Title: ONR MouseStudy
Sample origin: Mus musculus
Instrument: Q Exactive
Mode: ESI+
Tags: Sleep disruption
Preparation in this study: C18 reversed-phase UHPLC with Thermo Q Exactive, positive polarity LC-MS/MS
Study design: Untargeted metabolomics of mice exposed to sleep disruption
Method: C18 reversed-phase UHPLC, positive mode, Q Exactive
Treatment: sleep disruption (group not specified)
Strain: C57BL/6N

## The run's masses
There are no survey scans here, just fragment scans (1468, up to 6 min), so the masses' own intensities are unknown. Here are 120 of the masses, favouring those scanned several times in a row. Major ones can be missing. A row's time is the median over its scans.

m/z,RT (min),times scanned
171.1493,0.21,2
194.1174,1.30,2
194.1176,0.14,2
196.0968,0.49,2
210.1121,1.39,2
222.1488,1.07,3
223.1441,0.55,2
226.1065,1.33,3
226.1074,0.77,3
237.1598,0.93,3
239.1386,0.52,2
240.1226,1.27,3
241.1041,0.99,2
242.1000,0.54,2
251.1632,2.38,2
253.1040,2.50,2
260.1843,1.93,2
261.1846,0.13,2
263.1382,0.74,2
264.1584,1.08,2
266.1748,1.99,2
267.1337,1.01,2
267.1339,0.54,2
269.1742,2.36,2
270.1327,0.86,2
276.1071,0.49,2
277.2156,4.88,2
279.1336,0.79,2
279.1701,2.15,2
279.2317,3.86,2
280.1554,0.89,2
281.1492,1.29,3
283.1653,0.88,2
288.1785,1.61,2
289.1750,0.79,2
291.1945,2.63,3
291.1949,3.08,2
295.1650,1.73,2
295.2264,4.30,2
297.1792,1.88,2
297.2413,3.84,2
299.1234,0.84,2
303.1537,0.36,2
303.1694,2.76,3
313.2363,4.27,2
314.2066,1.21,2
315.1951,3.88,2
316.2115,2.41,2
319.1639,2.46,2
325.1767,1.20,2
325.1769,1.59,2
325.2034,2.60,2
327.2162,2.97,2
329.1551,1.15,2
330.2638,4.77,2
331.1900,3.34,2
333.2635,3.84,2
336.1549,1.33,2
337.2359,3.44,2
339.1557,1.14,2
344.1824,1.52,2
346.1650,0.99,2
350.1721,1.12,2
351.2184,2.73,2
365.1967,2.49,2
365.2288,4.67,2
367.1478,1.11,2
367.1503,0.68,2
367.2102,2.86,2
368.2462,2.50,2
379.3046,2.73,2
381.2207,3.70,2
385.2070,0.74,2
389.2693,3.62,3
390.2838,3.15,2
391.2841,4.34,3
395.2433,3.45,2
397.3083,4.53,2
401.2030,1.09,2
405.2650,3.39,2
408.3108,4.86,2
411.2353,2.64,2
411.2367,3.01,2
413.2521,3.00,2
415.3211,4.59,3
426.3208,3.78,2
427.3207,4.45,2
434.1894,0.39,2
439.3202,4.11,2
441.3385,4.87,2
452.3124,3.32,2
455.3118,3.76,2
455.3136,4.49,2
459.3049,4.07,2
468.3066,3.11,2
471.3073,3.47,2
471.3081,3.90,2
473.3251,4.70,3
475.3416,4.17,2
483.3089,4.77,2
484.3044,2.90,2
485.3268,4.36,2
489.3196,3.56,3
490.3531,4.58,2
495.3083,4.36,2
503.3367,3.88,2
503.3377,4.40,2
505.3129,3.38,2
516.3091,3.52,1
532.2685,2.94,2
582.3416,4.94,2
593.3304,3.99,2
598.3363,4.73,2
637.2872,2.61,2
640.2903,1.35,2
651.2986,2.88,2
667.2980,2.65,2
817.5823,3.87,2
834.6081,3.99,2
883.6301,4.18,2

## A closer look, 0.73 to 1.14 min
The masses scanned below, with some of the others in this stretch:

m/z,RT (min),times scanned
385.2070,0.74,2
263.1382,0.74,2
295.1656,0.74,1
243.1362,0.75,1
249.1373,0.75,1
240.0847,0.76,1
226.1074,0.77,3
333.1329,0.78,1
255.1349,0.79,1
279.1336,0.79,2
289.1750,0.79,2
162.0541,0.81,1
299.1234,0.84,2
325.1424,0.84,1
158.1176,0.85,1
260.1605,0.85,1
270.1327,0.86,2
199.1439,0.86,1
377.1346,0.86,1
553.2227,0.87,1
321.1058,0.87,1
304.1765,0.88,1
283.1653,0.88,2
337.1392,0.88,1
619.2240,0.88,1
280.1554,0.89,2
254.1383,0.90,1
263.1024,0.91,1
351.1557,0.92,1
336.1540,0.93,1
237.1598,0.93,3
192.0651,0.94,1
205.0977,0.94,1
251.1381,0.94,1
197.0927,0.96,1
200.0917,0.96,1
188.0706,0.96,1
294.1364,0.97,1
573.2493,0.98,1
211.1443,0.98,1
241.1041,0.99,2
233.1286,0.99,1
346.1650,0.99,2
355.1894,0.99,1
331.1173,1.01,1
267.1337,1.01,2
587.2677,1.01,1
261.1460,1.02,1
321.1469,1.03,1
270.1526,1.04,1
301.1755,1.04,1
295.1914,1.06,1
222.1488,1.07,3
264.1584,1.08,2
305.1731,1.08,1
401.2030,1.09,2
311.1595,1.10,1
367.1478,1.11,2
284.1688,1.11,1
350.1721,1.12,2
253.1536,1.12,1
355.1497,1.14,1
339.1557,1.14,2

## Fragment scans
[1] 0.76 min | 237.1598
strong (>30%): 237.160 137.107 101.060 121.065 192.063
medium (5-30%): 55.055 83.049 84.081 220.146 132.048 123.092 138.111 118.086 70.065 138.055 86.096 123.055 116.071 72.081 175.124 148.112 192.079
Ion formula probably C13H21N2O2+.
Peak formulas, by exact mass:
55.055: C4H7+ loss of C9H14N2O2
70.065: C4H8N+ loss of C9H13NO2
72.081: C4H10N+ loss of C9H11NO2
83.049: C5H7O+ loss of C8H14N2O
84.081: C5H10N+ loss of C8H11NO2
86.096: C5H12N+ loss of C8H9NO2
101.060: C5H9O2+ loss of C8H12N2
116.071: C5H10NO2+ loss of C8H11N
118.086: C5H12NO2+ loss of C8H9N
121.065: C8H9O+ loss of C5H12N2O
123.055: C6H7N2O+ loss of C7H14O
123.092: C7H11N2+ loss of C6H10O2
137.107: C8H13N2+ loss of C5H8O2
138.055: C7H8NO2+ loss of C6H13N
148.112: C10H14N+ loss of C3H7NO2
175.124: C11H15N2+ loss of C2H6O2
237.160: precursor

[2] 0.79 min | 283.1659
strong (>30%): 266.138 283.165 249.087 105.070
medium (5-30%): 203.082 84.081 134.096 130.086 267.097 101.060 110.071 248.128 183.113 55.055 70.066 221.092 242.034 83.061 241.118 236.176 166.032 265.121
Ion formula probably C14H23N2O4+. This scan alone may not settle the call.
Peak formulas, by exact mass:
55.055: C4H7+
70.066: C4H8N+
83.061: C4H7N2+
84.081: C5H10N+ loss of C9H13NO4
101.060: C5H9O2+ loss of C9H14N2O2
105.070: C8H9+ loss of C6H14N2O4
130.086: C6H12NO2+ loss of C8H11NO2
134.096: C9H12N+ loss of C5H11NO4
183.113: C9H15N2O2+ loss of C5H8O2
203.082: C11H11N2O2+
221.092: C11H13N2O3+
241.118: C11H17N2O4+ loss of C3H6
248.128: C14H18NO3+ loss of H2O + NH3
266.138: C14H20NO4+ loss of NH3
283.165: precursor

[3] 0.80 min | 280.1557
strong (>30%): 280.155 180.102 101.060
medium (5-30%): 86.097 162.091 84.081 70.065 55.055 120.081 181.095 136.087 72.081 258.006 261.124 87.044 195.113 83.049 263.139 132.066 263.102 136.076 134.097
Ion formula probably C15H22NO4+.
Peak formulas, by exact mass:
55.055: C4H7+
70.065: C4H8N+
72.081: C4H10N+
83.049: C5H7O+ loss of C10H15NO3
84.081: C5H10N+ loss of C10H12O4
86.097: C5H12N+ loss of C10H10O4
87.044: C4H7O2+ loss of C11H15NO2
101.060: C5H9O2+ loss of C10H13NO2
120.081: C8H10N+ loss of C7H12O4
132.066: C5H10NO3+ loss of C10H12O
134.097: C9H12N+ loss of C6H10O4
136.076: C8H10NO+ loss of C7H12O3
162.091: C10H12NO+ loss of C5H10O3
180.102: C10H14NO2+ loss of C5H8O2
280.155: precursor

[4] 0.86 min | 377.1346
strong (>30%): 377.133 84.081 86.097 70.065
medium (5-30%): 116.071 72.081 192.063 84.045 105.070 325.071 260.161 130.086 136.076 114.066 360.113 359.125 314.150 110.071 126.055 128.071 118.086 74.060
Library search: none. No formula scored well. Losses from the precursor: H2O to 359.125. By mass alone: 136.076 C8H10NO+, 130.086 C6H12NO2+, 128.071 C6H10NO2+, 118.086 C5H12NO2+, 116.071 C5H10NO2+, 105.070 C8H9+, 86.097 C5H12N+, 84.081 C5H10N+, 84.045 C4H6NO+, 74.060 C3H8NO+, 72.081 C4H10N+, 70.065 C4H8N+. Possible markers: 136.076 (tyrosine immonium), 86.097 (leucine or isoleucine immonium), 84.081 (lysine or pipecolate immonium).

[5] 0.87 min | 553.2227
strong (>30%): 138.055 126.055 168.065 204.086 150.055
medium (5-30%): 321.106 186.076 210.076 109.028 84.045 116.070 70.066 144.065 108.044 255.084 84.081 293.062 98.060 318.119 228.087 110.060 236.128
Likely formula C22H36N2O14 ([M+H]+, ion C22H37N2O14+).
Ranked candidates for C22H36N2O14 [M+H]+:
COC(=O)C(C)OC1C(NC(C)=O)C(O)OC(COC(C)=O)C1OC1OC(CO)C(O)C(O)C1NC(C)=O (in silico) (15%)
other (85%)
Peak formulas, by exact mass:
70.066: C4H8N+
84.045: C4H6NO+
84.081: C5H10N+
98.060: C5H8NO+
108.044: C6H6NO+
109.028: C6H5O2+
110.060: C6H8NO+
116.070: C5H10NO2+
126.055: C6H8NO2+
138.055: C7H8NO2+
144.065: C6H10NO3+
150.055: C8H8NO2+
168.065: C8H10NO3+
186.076: C8H12NO4+
204.086: C8H14NO5+
210.076: C10H12NO4+
228.087: C10H14NO5+
236.128: C13H18NO3+
293.062: C9H13N2O9+
318.119: C13H20NO8+
321.106: C12H19NO9+•

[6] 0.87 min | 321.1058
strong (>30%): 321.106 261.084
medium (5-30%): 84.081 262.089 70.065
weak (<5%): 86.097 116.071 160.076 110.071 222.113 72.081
Composition C13H18N2NaO6+; not identified further. Another ion of the same compound would help confirm this.
Peak formulas, by exact mass:
70.065: C4H8N+
72.081: C4H10N+
84.081: C5H10N+
86.097: C5H12N+
116.071: C5H10NO2+
160.076: C10H10NO+ loss of C3H8NNaO5
222.113: C12H16NO3+ loss of CH2NNaO3
261.084: C11H14N2NaO4+ loss of C2H4O2
321.106: precursor

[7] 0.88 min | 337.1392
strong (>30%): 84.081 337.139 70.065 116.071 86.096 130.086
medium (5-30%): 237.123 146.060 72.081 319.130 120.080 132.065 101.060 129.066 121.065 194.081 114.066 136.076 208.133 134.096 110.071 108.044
Ion formula probably C16H21N2O6+. Another ion of the same compound would help confirm this.
Peak formulas, by exact mass:
70.065: C4H8N+
72.081: C4H10N+
84.081: C5H10N+
86.096: C5H12N+
101.060: C5H9O2+
108.044: C6H6NO+
116.071: C5H10NO2+
120.080: C8H10N+
121.065: C8H9O+
129.066: C5H9N2O2+
130.086: C6H12NO2+
132.065: C5H10NO3+
134.096: C9H12N+
136.076: C8H10NO+
146.060: C9H8NO+ loss of C7H13NO5
194.081: C10H12NO3+ loss of C6H9NO3
208.133: C12H18NO2+ loss of C4H3NO4
237.123: C12H17N2O3+ loss of C4H4O3
319.130: C16H19N2O5+ loss of H2O
337.139: precursor

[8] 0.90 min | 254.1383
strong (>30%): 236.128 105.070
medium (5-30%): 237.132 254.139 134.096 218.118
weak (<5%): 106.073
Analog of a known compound (OCC(O)C(O)C(O)CNCCc1ccccc1); mass difference -2.0157, -H2. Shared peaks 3, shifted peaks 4. Likely C13H19NO4, observed as [M+H]+. Probably two fewer hydrogens (one more ring or double bond); the site is not known. The scaffold is a hypothesis.
Peak formulas, by exact mass:
105.070: C8H9+ loss of C5H11NO4
134.096: C9H12N+ loss of C4H8O4
218.118: C13H16NO2+ loss of 2 H2O
236.128: C13H18NO3+ loss of H2O
254.139: precursor

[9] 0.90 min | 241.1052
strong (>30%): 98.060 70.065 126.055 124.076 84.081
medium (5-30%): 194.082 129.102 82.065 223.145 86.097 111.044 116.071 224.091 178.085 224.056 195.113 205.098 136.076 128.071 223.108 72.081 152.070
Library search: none. No formula scored well. By mass alone: 136.076 C8H10NO+, 124.076 C7H10NO+, 116.071 C5H10NO2+, 98.060 C5H8NO+, 86.097 C5H12N+, 84.081 C5H10N+, 82.065 C5H8N+, 72.081 C4H10N+, 70.065 C4H8N+. Possible markers: 86.097 (leucine or isoleucine immonium), 84.081 (lysine or pipecolate immonium), 70.065 (proline immonium).

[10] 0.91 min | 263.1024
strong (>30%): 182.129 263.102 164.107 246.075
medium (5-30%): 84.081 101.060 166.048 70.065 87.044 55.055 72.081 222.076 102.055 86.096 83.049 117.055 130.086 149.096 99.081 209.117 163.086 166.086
Ion formula probably C13H15N2O4+.
Peak formulas, by exact mass:
55.055: C4H7+
70.065: C4H8N+ loss of C9H7NO4
72.081: C4H10N+ loss of C9H5NO4
83.049: C5H7O+ loss of C8H8N2O3
84.081: C5H10N+ loss of C8H5NO4
87.044: C4H7O2+ loss of C9H8N2O2
99.081: C6H11O+ loss of C7H4N2O3
101.060: C5H9O2+ loss of C8H6N2O2
102.055: C4H8NO2+ loss of C9H7NO2
117.055: C5H9O3+ loss of C8H6N2O
149.096: C10H13O+ loss of C3H2N2O3
163.086: C9H11N2O+ loss of C4H4O3
164.107: C10H14NO+ loss of C3HNO3
166.086: C9H12NO2+ loss of C4H3NO2
222.076: C11H12NO4+ loss of C2H3N
246.075: C13H12NO4+ loss of NH3
263.102: precursor

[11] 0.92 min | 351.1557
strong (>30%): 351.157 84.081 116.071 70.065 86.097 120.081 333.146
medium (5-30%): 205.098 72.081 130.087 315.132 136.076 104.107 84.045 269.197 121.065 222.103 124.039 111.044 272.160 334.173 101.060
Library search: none. Ranked ion formulas (unconfirmed): C17H23N2O6+, score 0.63. If right, neutral C17H22N2O6, [M+H]+. Under C17H23N2O6+: peaks explained: 333.146 C17H21N2O5+, 315.132 C17H19N2O4+, 205.098 C11H13N2O2+, 136.076 C8H10NO+, 130.087 C6H12NO2+, 124.039 C6H6NO2+, 121.065 C8H9O+, 120.081 C8H10N+, 116.071 C5H10NO2+, 111.044 C6H7O2+, 104.107 C5H14NO+, 101.060 C5H9O2+, 86.097 C5H12N+, 84.081 C5H10N+, 84.045 C4H6NO+, 72.081 C4H10N+, 70.065 C4H8N+. Losses from the precursor: H2O to 333.146, C6H10O4 to 205.098.

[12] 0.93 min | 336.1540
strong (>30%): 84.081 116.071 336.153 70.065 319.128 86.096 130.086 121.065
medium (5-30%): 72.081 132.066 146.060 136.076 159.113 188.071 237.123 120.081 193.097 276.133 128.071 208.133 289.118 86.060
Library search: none. Ranked ion formulas (unconfirmed): C16H22N3O5+, score 0.84. If right, neutral C16H21N3O5, [M+H]+. Under C16H22N3O5+: fragment formulas: 319.128 C16H19N2O5+, 289.118 C15H17N2O4+, 276.133 C14H18N3O3+, 237.123 C12H17N2O3+, 208.133 C12H18NO2+, 193.097 C10H13N2O2+, 188.071 C11H10NO2+, 159.113 C7H15N2O2+, 146.060 C9H8NO+, 136.076 C8H10NO+, 132.066 C5H10NO3+, 130.086 C6H12NO2+, 128.071 C6H10NO2+, 121.065 C8H9O+, 120.081 C8H10N+, 116.071 C5H10NO2+, 86.096 C5H12N+, 86.060 C4H8NO+, 84.081 C5H10N+, 72.081 C4H10N+, 70.065 C4H8N+. Losses from the precursor: NH3 to 319.128, C2H4O2 to 276.133.

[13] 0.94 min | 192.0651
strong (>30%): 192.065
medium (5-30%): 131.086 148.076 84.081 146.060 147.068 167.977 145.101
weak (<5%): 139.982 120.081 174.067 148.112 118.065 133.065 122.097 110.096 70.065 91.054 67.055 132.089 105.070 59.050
Likely formula C10H9NO3 ([M+H]+, ion C10H10NO3+).

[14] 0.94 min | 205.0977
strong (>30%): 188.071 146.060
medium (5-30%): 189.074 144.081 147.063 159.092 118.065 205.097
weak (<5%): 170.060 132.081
Tryptophan, C11H12N2O2, [M+H]+, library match (level 2). SMILES NC(Cc1c[nH]c2ccccc12)C(=O)O The spectrum does not separate it from O=C(O)CNCc1c[nH]c2ccccc12. Class: Indoles and derivatives.
Peak formulas, by exact mass:
118.065: C8H8N+ loss of C3H5NO2
132.081: C9H10N+ loss of C2H3NO2
144.081: C10H10N+ loss of CH3NO2
146.060: C9H8NO+ loss of C2H5NO
159.092: C10H11N2+ loss of CH2O2
170.060: C11H8NO+ loss of H2O + NH3
188.071: C11H10NO2+ loss of NH3
205.097: precursor

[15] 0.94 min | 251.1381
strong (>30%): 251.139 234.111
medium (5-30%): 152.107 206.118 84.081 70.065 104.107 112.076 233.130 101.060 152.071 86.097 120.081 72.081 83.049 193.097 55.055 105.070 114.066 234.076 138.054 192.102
Formula only (level 4): C13H18N2O3, [M+H]+.
Peak formulas, by exact mass:
55.055: C4H7+ loss of C9H12N2O3
70.065: C4H8N+ loss of C9H11NO3
72.081: C4H10N+ loss of C9H9NO3
83.049: C5H7O+ loss of C8H12N2O2
84.081: C5H10N+ loss of C8H9NO3
86.097: C5H12N+ loss of C8H7NO3
101.060: C5H9O2+ loss of C8H10N2O
104.107: C5H14NO+ loss of C8H5NO2
105.070: C8H9+ loss of C5H10N2O3
112.076: C6H10NO+ loss of C7H9NO2
120.081: C8H10N+ loss of C5H9NO3
152.071: C8H10NO2+ loss of C5H9NO
152.107: C9H14NO+ loss of C4H5NO2
192.102: C11H14NO2+ loss of C2H5NO
193.097: C10H13N2O2+ loss of C3H6O
206.118: C12H16NO2+ loss of CH3NO
234.111: C13H16NO3+ loss of NH3
251.139: precursor

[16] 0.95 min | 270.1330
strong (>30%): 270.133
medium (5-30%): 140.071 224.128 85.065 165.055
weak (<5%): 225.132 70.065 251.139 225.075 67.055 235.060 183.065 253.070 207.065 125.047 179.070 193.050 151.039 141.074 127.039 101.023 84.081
Likely formula C13H19NO5 ([M+H]+, ion C13H20NO5+). This scan alone may not settle the call.
Peak formulas, by exact mass:
67.055: C5H7+
70.065: C4H8N+
84.081: C5H10N+ loss of C8H10O5
85.065: C5H9O+ loss of C8H11NO4
101.023: C4H5O3+ loss of C9H15NO2
127.039: C6H7O3+ loss of C7H13NO2
140.071: C7H10NO2+ loss of C6H10O3
151.039: C8H7O3+ loss of C5H13NO2
165.055: C9H9O3+ loss of C4H11NO2
179.070: C10H11O3+ loss of C3H9NO2
183.065: C9H11O4+ loss of C4H9NO
193.050: C10H9O4+
207.065: C11H11O4+
224.128: C12H18NO3+ loss of CH2O2
225.075: C11H13O5+ loss of C2H7N
270.133: precursor

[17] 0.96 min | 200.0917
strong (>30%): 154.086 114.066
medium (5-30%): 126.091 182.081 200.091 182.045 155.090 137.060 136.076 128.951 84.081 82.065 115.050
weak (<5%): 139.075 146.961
Composition C9H14NO4+; not identified further.
Ranked candidates for C9H13NO4 [M+H]+:
1-(2-oxopropanoyl)piperidine-2-carboxylic acid, CC(=O)C(=O)N1CCCCC1C(=O)O (14%)
other (86%)
Peak formulas, by exact mass:
82.065: C5H8N+ loss of C4H6O4
84.081: C5H10N+ loss of C4H4O4
126.091: C7H12NO+ loss of C2H2O3
136.076: C8H10NO+ loss of CH2O2 + H2O
137.060: C8H9O2+ loss of CH5NO2
139.075: C8H11O2+ loss of CH3NO2
154.086: C8H12NO2+ loss of CH2O2
182.081: C9H12NO3+ loss of H2O
200.091: precursor

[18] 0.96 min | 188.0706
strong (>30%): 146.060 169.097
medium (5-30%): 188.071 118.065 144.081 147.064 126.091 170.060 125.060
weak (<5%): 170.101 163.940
Appears at about the same time as scan 14, and together they fit one molecule, C11H12N2O2, as [M+H]+ there and [M+H-NH3]+ here. So this ion is probably C11H10NO2+.
Peak formulas, by exact mass:
118.065: C8H8N+ loss of C3H2O2
144.081: C10H10N+ loss of CO2
146.060: C9H8NO+ loss of C2H2O
170.060: C11H8NO+ loss of H2O
188.071: precursor

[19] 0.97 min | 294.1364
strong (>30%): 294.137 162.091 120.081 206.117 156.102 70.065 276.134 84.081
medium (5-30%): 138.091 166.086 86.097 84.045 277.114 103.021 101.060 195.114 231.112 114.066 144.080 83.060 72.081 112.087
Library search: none. Ranked ion formulas (unconfirmed): C12H24NO5S+, score 0.41. By mass alone: 156.102 C8H14NO2+, 144.080 C10H10N+, 120.081 C8H10N+, 86.097 C5H12N+, 84.081 C5H10N+, 84.045 C4H6NO+, 83.060 C4H7N2+, 72.081 C4H10N+, 70.065 C4H8N+. Possible markers: 120.081 (phenylalanine immonium), 86.097 (leucine or isoleucine immonium), 84.081 (lysine or pipecolate immonium).

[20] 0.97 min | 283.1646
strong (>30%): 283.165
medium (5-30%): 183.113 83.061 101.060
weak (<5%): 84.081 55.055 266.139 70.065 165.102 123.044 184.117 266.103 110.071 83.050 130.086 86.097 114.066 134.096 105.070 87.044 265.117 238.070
Ion formula probably C14H23N2O4+.
Peak formulas, by exact mass:
55.055: C4H7+
70.065: C4H8N+
83.050: C5H7O+
83.061: C4H7N2+
84.081: C5H10N+ loss of C9H13NO4
86.097: C5H12N+ loss of C9H11NO4
87.044: C4H7O2+ loss of C10H16N2O2
101.060: C5H9O2+ loss of C9H14N2O2
105.070: C8H9+ loss of C6H14N2O4
123.044: C7H7O2+ loss of C7H16N2O2
130.086: C6H12NO2+ loss of C8H11NO2
134.096: C9H12N+ loss of C5H11NO4
165.102: C9H13N2O+ loss of C5H10O3
183.113: C9H15N2O2+ loss of C5H8O2
266.139: C14H20NO4+ loss of NH3
283.165: precursor

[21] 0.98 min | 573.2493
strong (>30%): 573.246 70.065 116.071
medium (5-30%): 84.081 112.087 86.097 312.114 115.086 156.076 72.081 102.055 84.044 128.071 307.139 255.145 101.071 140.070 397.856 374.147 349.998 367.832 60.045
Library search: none. No formula scored well. By mass alone: 156.076 C6H10N3O2+, 128.071 C6H10NO2+, 116.071 C5H10NO2+, 115.086 C5H11N2O+, 112.087 C5H10N3+, 102.055 C4H8NO2+, 101.071 C4H9N2O+, 86.097 C5H12N+, 84.081 C5H10N+, 84.044 C4H6NO+, 72.081 C4H10N+, 70.065 C4H8N+, 60.045 C2H6NO+. Possible markers: 84.081 (lysine or pipecolate immonium), 70.065 (proline immonium).

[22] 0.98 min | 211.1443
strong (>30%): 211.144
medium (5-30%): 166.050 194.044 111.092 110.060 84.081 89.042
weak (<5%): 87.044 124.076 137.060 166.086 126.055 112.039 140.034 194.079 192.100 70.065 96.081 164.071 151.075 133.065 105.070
Ion formula probably C11H19N2O2+. This scan alone may not settle the call.
Peak formulas, by exact mass:
70.065: C4H8N+ loss of C7H11NO2
84.081: C5H10N+ loss of C6H9NO2
87.044: C4H7O2+ loss of C7H12N2
96.081: C6H10N+ loss of C5H9NO2
105.070: C8H9+ loss of C3H10N2O2
110.060: C6H8NO+ loss of C5H11NO
111.092: C6H11N2+ loss of C5H8O2
112.039: C5H6NO2+ loss of C6H13N
124.076: C7H10NO+ loss of C4H9NO
126.055: C6H8NO2+ loss of C5H11N
133.065: C9H9O+
137.060: C8H9O2+ loss of C3H10N2
151.075: C9H11O2+ loss of C2H8N2
166.086: C9H12NO2+ loss of C2H7N
211.144: precursor

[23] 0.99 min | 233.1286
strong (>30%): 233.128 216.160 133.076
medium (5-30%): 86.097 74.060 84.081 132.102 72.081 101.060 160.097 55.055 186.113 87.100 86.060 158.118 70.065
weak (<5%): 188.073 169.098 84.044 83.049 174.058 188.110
Ion formula probably C13H17N2O2+. This scan alone may not settle the call.
Peak formulas, by exact mass:
55.055: C4H7+ loss of C9H10N2O2
70.065: C4H8N+ loss of C9H9NO2
72.081: C4H10N+ loss of C9H7NO2
74.060: C3H8NO+ loss of C10H9NO
83.049: C5H7O+ loss of C8H10N2O
84.044: C4H6NO+ loss of C9H11NO
84.081: C5H10N+ loss of C8H7NO2
86.060: C4H8NO+ loss of C9H9NO
86.097: C5H12N+ loss of C8H5NO2
101.060: C5H9O2+ loss of C8H8N2
133.076: C8H9N2+ loss of C5H8O2
169.098: C8H13N2O2+ loss of C5H4
233.128: precursor

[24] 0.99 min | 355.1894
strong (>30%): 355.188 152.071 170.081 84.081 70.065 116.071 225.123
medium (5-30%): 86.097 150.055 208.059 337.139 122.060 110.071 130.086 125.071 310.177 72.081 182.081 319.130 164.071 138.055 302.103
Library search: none. Ranked ion formulas (unconfirmed): C14H31N2O6S+, score 0.23. By mass alone: 152.071 C8H10NO2+, 116.071 C5H10NO2+, 110.071 C5H8N3+, 86.097 C5H12N+, 84.081 C5H10N+, 72.081 C4H10N+, 70.065 C4H8N+. Possible markers: 110.071 (histidine immonium), 86.097 (leucine or isoleucine immonium), 84.081 (lysine or pipecolate immonium).

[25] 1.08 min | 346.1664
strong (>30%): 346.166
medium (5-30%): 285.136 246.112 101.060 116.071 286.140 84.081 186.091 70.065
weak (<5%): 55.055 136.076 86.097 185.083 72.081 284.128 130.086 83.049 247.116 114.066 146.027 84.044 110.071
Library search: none. No formula scored well. By mass alone: 136.076 C8H10NO+, 116.071 C5H10NO2+, 114.066 C4H8N3O+, 101.060 C5H9O2+, 86.097 C5H12N+, 84.081 C5H10N+, 84.044 C4H6NO+, 83.049 C5H7O+, 72.081 C4H10N+, 70.065 C4H8N+, 55.055 C4H7+. Possible markers: 136.076 (tyrosine immonium), 86.097 (leucine or isoleucine immonium), 84.081 (lysine or pipecolate immonium).

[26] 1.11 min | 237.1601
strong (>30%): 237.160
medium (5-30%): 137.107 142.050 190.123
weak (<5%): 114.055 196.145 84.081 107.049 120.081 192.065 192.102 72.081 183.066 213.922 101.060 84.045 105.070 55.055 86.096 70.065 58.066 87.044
Ion formula probably C13H21N2O2+. This scan alone may not settle the call.
Ranked candidates for C13H20N2O2 [M+H]+:
Levodropropizine, OCC(O)CN1CCN(c2ccccc2)CC1 (19%)
other (81%)
Peak formulas, by exact mass:
55.055: C4H7+ loss of C9H14N2O2
58.066: C3H8N+ loss of C10H13NO2
70.065: C4H8N+ loss of C9H13NO2
72.081: C4H10N+ loss of C9H11NO2
84.045: C4H6NO+ loss of C9H15NO
84.081: C5H10N+ loss of C8H11NO2
86.096: C5H12N+ loss of C8H9NO2
87.044: C4H7O2+ loss of C9H14N2
101.060: C5H9O2+ loss of C8H12N2
105.070: C8H9+ loss of C5H12N2O2
107.049: C7H7O+ loss of C6H14N2O
114.055: C5H8NO2+ loss of C8H13N
120.081: C8H10N+ loss of C5H11NO2
137.107: C8H13N2+ loss of C5H8O2
190.123: C12H16NO+ loss of CH5NO
192.102: C11H14NO2+ loss of C2H7N
237.160: precursor

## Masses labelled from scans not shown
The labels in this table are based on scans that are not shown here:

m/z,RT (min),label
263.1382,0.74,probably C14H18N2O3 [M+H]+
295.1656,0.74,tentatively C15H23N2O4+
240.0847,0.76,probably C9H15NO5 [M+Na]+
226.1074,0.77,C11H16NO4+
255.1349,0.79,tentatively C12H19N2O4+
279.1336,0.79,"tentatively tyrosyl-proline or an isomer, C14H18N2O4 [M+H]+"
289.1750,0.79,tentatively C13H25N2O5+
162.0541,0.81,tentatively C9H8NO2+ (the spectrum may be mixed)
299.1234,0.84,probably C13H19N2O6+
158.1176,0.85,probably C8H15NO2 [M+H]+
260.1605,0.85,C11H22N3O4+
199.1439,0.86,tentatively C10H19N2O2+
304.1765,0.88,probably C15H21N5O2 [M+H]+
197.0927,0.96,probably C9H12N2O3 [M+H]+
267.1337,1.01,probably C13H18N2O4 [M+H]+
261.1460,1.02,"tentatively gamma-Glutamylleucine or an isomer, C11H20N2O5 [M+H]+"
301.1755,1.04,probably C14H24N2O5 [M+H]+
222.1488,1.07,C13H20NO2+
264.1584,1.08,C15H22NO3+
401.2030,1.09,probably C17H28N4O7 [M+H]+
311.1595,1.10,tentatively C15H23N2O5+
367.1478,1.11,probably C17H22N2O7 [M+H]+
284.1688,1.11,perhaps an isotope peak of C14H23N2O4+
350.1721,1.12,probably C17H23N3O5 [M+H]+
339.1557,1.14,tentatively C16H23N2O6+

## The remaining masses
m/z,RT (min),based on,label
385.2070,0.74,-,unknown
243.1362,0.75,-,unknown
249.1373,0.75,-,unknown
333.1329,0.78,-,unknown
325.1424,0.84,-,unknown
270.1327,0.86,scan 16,probably C13H19NO5 [M+H]+
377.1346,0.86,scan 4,unknown
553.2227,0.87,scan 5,probably C22H36N2O14 [M+H]+
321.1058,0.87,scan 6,probably C13H18N2NaO6+
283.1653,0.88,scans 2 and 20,tentatively C14H23N2O4+
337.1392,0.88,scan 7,tentatively C16H21N2O6+
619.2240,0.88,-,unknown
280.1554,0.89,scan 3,tentatively C15H22NO4+
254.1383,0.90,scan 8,probably C13H19NO4 [M+H]+
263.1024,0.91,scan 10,tentatively C13H15N2O4+
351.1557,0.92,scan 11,unknown
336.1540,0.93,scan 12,unknown
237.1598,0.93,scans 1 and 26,tentatively C13H21N2O2+
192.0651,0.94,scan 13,probably C10H9NO3 [M+H]+
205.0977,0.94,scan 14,"putatively Tryptophan or an isomer, C11H12N2O2 [M+H]+"
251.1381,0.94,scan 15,probably C13H18N2O3 [M+H]+
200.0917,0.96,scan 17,C9H14NO4+
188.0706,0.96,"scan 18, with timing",probably [M+H-NH3]+ of the molecule that gives 205.0977 (putatively Tryptophan or an isomer)
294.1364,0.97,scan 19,unknown
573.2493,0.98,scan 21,unknown
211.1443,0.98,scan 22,tentatively C11H19N2O2+
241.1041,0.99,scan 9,unknown
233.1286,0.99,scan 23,tentatively C13H17N2O2+
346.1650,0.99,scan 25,unknown
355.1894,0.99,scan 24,unknown
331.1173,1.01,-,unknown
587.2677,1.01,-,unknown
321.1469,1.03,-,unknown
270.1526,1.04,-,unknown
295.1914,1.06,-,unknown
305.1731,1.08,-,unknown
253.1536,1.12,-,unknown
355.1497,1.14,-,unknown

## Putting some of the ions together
- At 0.94 min, 2 masses probably come from one molecule, putatively Tryptophan or an isomer (C11H12N2O2): 205.0977 [M+H]+ and 188.0706 [M+H-NH3]+.